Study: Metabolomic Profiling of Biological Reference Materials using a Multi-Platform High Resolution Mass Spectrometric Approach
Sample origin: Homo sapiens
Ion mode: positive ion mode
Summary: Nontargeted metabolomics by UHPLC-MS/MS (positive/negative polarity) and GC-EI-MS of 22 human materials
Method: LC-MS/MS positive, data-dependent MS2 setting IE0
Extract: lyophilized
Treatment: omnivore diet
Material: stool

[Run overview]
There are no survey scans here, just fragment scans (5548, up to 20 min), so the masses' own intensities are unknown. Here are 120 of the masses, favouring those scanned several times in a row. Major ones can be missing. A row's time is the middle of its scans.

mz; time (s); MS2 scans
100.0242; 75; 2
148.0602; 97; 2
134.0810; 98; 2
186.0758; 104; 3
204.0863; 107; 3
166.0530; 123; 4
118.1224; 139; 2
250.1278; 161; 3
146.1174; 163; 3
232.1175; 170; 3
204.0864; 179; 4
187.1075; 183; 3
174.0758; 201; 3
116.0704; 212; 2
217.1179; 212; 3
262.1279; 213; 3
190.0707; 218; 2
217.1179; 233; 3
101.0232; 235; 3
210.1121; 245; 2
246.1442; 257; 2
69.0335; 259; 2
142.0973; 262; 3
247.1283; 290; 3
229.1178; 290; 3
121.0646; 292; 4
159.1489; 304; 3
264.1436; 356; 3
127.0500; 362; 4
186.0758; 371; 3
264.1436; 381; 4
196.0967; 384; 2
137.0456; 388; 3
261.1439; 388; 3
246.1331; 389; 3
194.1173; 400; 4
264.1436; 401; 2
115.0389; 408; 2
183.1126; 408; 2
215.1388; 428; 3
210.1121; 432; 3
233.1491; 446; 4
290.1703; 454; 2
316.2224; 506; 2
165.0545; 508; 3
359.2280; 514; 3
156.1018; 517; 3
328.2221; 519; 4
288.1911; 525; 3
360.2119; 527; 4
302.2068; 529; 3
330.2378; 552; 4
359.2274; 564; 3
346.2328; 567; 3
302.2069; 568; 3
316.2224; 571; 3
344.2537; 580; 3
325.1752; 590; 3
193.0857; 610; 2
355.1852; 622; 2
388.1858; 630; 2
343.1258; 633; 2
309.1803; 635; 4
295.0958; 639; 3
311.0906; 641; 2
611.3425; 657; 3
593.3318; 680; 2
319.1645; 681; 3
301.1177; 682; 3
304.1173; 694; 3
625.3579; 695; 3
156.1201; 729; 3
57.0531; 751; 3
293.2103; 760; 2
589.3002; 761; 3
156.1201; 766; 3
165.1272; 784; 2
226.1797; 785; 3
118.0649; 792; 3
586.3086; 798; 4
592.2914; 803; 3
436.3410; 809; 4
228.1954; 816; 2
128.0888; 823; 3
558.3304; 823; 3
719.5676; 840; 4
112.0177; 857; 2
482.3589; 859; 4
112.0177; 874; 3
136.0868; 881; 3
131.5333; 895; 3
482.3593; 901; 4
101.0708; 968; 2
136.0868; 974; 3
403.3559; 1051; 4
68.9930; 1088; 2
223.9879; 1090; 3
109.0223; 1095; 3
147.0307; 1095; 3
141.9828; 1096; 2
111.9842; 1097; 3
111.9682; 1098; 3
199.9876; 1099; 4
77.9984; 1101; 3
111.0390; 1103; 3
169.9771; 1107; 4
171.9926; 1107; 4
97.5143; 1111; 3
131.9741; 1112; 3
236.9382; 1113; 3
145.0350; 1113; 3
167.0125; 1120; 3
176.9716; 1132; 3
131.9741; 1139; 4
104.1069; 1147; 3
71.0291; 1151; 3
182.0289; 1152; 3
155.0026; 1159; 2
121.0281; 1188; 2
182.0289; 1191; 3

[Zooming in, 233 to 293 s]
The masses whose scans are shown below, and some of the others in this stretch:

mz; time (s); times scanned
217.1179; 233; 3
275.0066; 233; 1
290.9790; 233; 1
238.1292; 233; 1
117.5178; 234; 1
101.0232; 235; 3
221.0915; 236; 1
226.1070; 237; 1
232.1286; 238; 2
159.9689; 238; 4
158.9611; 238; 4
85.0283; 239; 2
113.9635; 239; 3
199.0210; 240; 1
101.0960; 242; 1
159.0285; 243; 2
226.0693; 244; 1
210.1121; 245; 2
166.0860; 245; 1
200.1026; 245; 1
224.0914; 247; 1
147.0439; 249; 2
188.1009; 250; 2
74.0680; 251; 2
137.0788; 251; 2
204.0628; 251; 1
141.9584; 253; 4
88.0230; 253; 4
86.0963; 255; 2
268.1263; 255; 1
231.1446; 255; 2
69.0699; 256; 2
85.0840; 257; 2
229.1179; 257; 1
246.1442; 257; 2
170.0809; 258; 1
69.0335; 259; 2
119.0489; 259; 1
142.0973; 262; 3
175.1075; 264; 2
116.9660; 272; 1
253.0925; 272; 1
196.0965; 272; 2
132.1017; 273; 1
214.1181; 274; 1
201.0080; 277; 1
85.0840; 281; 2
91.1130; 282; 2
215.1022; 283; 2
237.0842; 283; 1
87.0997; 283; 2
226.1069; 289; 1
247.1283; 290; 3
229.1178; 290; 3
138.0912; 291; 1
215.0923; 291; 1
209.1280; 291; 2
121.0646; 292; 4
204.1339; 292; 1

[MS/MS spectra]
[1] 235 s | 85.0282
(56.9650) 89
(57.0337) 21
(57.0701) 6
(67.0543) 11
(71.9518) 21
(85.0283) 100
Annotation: C4H5O2+; most likely C4H4O2 as [M+H]+. No structure assigned.

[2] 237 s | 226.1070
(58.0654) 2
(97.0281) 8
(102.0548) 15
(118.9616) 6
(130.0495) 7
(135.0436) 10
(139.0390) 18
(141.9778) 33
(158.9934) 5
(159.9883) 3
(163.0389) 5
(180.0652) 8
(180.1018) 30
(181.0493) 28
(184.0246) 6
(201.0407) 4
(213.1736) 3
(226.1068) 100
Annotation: C11H16NO4+; most likely C11H15NO4 as [M+H]+. No structure assigned. Confidence 0.99.
Peak assignments: 226.1068: C11H16NO4+ precursor | 181.0493: C9H9O4+ loss of C2H7N | 180.1018: C10H14NO2+ loss of CH2O2 | 180.0652: C9H10NO3+ loss of C2H6O | 163.0389: C9H7O3+ | 139.0390: C7H7O3+ loss of C4H9NO | 135.0436: C8H7O2+ loss of C3H9NO2 | 130.0495: C5H8NO3+ loss of C6H8O | 102.0548: C4H8NO2+ | 97.0281: C5H5O2+ | 58.0654: C3H8N+

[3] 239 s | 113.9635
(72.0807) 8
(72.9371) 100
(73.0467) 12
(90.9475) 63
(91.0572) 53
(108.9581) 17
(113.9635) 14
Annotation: Likely iron adduct ion: FeC2H4NO+. Confidence 0.97.

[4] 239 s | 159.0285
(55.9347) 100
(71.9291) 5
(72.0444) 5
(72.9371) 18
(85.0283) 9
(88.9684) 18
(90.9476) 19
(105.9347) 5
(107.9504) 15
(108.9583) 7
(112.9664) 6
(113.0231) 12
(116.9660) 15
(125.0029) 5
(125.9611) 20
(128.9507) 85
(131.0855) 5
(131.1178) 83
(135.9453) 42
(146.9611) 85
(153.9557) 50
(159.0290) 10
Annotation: Likely inorganic or metal-containing ion. Confidence 0.80.

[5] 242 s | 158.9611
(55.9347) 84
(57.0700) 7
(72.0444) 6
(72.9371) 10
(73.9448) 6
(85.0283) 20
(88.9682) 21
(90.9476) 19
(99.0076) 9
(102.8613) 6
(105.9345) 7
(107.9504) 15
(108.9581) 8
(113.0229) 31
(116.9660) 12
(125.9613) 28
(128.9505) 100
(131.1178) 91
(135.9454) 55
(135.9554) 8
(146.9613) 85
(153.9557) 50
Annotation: Likely inorganic or metal-containing ion. Confidence 0.80.

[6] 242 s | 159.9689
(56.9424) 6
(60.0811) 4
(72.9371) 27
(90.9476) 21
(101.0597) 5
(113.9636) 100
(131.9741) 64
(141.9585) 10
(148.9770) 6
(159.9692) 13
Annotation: Likely inorganic or metal-containing ion. Confidence 0.80.

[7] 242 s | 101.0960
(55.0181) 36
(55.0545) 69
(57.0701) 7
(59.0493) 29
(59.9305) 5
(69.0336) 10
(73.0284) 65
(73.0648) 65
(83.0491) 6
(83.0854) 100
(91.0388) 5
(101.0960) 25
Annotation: C6H13O+; most likely C6H12O as [M+H]+. No structure assigned. Confidence 0.76.
Peak assignments: 101.0960: C6H13O+ precursor | 83.0854: C6H11+ loss of H2O | 73.0648: C4H9O+ loss of C2H4 | 59.0493: C3H7O+ loss of C3H6 | 57.0701: C4H9+ loss of C2H4O | 55.0545: C4H7+ loss of C2H6O

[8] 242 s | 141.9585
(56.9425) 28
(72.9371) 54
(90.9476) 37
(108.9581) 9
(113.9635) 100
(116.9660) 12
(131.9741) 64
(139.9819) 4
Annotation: Likely inorganic or metal-containing ion. Confidence 0.80.

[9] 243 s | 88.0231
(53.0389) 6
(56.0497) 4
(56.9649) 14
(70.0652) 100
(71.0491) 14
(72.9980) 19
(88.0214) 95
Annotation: Formula: undetermined. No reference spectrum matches.

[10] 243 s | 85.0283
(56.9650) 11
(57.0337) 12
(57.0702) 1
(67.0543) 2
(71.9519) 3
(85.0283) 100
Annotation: C4H5O2+; most likely C4H4O2 as [M+H]+. No structure assigned.

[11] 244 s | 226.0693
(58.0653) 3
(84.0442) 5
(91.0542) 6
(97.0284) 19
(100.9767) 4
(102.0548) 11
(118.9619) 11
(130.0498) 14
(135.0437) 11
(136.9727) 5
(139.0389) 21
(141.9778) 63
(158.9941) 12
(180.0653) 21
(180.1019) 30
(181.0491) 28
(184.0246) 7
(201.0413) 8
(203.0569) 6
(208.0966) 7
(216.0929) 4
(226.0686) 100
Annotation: Precursor loses CH3NO to 181.0491. Fragments with one fitting formula: 139.0389 C7H7O3+, 130.0498 C5H8NO3+, 102.0548 C4H8NO2+, 97.0284 C5H5O2+, 91.0542 C7H7+, 84.0442 C4H6NO+, 58.0653 C3H8N+. Formula: undetermined. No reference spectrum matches.

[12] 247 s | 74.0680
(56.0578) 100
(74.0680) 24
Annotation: The ion is C4H9O+. What was isolated is the M+1 isotope of that ion.

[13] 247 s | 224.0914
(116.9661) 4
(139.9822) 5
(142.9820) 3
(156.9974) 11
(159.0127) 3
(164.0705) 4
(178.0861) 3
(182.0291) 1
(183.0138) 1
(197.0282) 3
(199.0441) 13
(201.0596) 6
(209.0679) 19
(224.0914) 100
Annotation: Best ion formula, uncertain: C11H14NO4+.

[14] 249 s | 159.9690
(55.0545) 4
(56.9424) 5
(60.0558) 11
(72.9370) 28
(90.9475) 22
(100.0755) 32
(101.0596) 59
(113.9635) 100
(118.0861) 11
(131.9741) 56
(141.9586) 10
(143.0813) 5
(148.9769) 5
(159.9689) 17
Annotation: Likely inorganic or metal-containing ion. Confidence 0.80.

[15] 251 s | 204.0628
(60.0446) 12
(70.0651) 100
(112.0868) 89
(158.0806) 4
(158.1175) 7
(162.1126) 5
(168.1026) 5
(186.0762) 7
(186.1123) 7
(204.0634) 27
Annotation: C9H11NNaO3+; most likely C9H11NO3 as [M+Na]+. No structure assigned. A better scan would help confirm this. Confidence 0.72.
Peak assignments: 204.0634: C9H11NNaO3+ precursor | 70.0651: C4H8N+ | 60.0446: C2H6NO+

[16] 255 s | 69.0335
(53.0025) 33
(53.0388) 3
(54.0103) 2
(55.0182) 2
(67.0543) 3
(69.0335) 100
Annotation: C4H5O+; most likely C4H4O as [M+H]+. No structure assigned. Confidence 0.79.
Peak assignments: 69.0335: C4H5O+ precursor | 55.0182: C3H3O+ loss of CH2 | 53.0025: C3HO+ loss of CH4
Chance of each structure: 0.13 Methacrylic acid, C=C(C)C(=O)O as [M+H-H2O]+ | 0.04 cyclobutadienol, OC1=CC=C1 as [M+H]+ | 0.83 something else

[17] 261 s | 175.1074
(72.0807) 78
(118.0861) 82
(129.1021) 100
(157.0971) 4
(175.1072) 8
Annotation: Likely Gly-Val, CC(C)C(NC(=O)CN)C(=O)O or a close isomer (C7H14N2O3, [M+H]+). Confidence 0.80.
Peak assignments: 175.1072: C7H15N2O3+ precursor | 157.0971: C7H13N2O2+ loss of H2O | 129.1021: C6H13N2O+ loss of CH2O2 | 118.0861: C5H12NO2+ loss of C2H3NO | 72.0807: C4H10N+

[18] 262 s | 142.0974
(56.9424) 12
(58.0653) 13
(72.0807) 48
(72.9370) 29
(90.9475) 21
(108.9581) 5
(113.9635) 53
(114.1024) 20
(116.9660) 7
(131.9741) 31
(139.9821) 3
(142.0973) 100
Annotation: The ion is C6H12N3O+. Another ion of the same compound would help confirm this.

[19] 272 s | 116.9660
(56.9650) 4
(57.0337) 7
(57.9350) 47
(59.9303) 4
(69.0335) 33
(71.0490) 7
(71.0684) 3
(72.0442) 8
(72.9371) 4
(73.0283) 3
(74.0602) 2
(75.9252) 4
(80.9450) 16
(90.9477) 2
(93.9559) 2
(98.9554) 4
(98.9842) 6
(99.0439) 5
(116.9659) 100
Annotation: Likely inorganic or metal-containing ion. Confidence 0.80.

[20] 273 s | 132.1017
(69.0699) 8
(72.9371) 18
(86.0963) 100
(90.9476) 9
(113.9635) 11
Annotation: Tentatively Isoleucine, CCC(C)C(N)C(=O)O or a related isomer (C6H13NO2, [M+H]+). Confidence 0.61. Class: Carboxylic acids and derivatives.
Peak assignments: 86.0963: C5H12N+ loss of CH2O2 | 69.0699: C5H9+ loss of CH5NO2

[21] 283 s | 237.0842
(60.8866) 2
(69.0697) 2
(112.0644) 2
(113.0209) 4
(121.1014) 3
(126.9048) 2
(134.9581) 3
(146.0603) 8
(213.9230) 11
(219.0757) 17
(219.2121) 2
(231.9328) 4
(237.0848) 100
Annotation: The ion is C9H14N2NaO4+. Another ion of the same compound would help confirm this.

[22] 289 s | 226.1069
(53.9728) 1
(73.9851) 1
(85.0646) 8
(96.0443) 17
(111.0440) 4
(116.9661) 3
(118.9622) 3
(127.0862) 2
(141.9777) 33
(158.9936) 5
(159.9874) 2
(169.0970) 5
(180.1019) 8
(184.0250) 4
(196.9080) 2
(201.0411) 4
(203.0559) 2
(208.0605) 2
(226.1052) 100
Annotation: Precursor loses CH2O2 to 180.1019. Fragments with one fitting formula: 169.0970 C8H13N2O2+, 111.0440 C6H7O2+, 96.0443 C5H6NO+, 85.0646 C5H9O+. Formula: undetermined. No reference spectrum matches.

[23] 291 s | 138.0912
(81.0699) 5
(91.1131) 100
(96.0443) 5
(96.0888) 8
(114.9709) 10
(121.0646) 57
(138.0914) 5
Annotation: The ion is C8H12NO+. Some main peaks are unassigned, so the spectrum may be mixed.

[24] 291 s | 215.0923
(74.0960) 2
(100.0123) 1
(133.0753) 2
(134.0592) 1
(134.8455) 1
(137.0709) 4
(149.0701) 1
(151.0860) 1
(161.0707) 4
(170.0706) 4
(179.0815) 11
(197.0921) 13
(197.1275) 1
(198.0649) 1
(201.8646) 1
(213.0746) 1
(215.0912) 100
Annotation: Precursor loses NH3 to 198.0649, CH3NO to 170.0706. Fragments with one fitting formula: 170.0706 C10H8N3+, 151.0860 C8H11N2O+, 133.0753 C8H9N2+, 74.0960 C4H12N+. Formula: undetermined. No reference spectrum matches.

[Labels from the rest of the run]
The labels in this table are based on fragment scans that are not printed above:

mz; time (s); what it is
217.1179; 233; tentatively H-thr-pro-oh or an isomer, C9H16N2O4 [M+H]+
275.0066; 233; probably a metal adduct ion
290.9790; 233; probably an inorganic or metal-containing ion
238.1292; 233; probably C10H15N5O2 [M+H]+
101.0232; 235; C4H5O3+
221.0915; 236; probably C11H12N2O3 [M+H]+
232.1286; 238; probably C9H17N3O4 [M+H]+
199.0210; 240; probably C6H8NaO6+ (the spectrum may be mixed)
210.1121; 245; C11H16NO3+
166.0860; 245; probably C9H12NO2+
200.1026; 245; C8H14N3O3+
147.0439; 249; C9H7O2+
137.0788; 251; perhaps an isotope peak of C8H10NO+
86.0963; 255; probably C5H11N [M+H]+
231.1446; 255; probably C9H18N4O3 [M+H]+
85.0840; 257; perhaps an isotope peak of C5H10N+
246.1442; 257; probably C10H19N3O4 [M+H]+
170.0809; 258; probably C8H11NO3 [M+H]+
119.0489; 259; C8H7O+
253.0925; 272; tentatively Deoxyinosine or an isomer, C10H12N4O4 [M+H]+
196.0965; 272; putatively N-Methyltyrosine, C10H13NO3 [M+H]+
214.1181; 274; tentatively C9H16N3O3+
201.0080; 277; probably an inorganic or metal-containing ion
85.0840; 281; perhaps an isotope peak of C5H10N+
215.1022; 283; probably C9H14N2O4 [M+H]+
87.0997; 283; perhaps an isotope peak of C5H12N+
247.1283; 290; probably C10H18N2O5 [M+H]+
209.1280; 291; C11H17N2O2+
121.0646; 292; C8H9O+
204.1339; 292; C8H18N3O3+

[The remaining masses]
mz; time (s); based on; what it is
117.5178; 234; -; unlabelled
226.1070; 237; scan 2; probably C11H15NO4 [M+H]+
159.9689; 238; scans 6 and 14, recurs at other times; probably an inorganic or metal-containing ion (perhaps background, or a peak's tail)
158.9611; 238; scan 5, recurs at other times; probably an inorganic or metal-containing ion (perhaps background, or a peak's tail)
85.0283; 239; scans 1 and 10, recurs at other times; probably C4H4O2 [M+H]+ (perhaps background, or a peak's tail)
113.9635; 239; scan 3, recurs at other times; probably an iron adduct ion (perhaps background, or a peak's tail)
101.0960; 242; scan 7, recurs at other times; probably C6H12O [M+H]+ (perhaps background, or a peak's tail)
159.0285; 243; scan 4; probably an inorganic or metal-containing ion
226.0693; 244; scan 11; unlabelled
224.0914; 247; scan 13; tentatively C11H14NO4+
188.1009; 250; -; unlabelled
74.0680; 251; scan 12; perhaps an isotope peak of C4H9O+
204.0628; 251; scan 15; probably C9H11NO3 [M+Na]+
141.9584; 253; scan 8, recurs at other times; probably an inorganic or metal-containing ion (perhaps background, or a peak's tail)
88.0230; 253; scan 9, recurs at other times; unlabelled (perhaps background, or a peak's tail)
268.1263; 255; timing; probably [M+Na]+ of the molecule that gives 246.1442 (C10H19N3O4)
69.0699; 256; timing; probably [M+H-NH3]+ of the molecule that gives 86.0963 (C5H11N)
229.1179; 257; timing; probably [M+H-NH3]+ of the molecule that gives 246.1442 (C10H19N3O4)
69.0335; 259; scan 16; probably C4H4O [M+H]+
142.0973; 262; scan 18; probably C6H12N3O+
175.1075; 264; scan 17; likely Gly-Val or an isomer, C7H14N2O3 [M+H]+
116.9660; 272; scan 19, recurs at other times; probably an inorganic or metal-containing ion (perhaps background, or a peak's tail)
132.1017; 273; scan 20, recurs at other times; tentatively Isoleucine or an isomer, C6H13NO2 [M+H]+ (perhaps background, or a peak's tail)
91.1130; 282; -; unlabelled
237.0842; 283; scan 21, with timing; probably [M+Na]+ of the molecule that gives 215.1022 (C9H14N2O4)
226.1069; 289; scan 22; unlabelled
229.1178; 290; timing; probably [M+H-H2O]+ of the molecule that gives 247.1283 (C10H18N2O5)
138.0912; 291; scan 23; probably C8H12NO+ (the spectrum may be mixed)
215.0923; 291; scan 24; unlabelled

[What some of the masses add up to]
- At 255 s, 2 masses probably come from one molecule, C5H11N: 86.0963 [M+H]+ and 69.0699 [M+H-NH3]+.
- At 257 s, 3 masses probably come from one molecule, C10H19N3O4: 246.1442 [M+H]+, 268.1263 [M+Na]+ and 229.1179 [M+H-NH3]+.
- At 283 s, 2 masses probably come from one molecule, C9H14N2O4: 215.1022 [M+H]+ and 237.0842 [M+Na]+.
- At 290 s, 2 masses probably come from one molecule, C10H18N2O5: 247.1283 [M+H]+ and 229.1178 [M+H-H2O]+.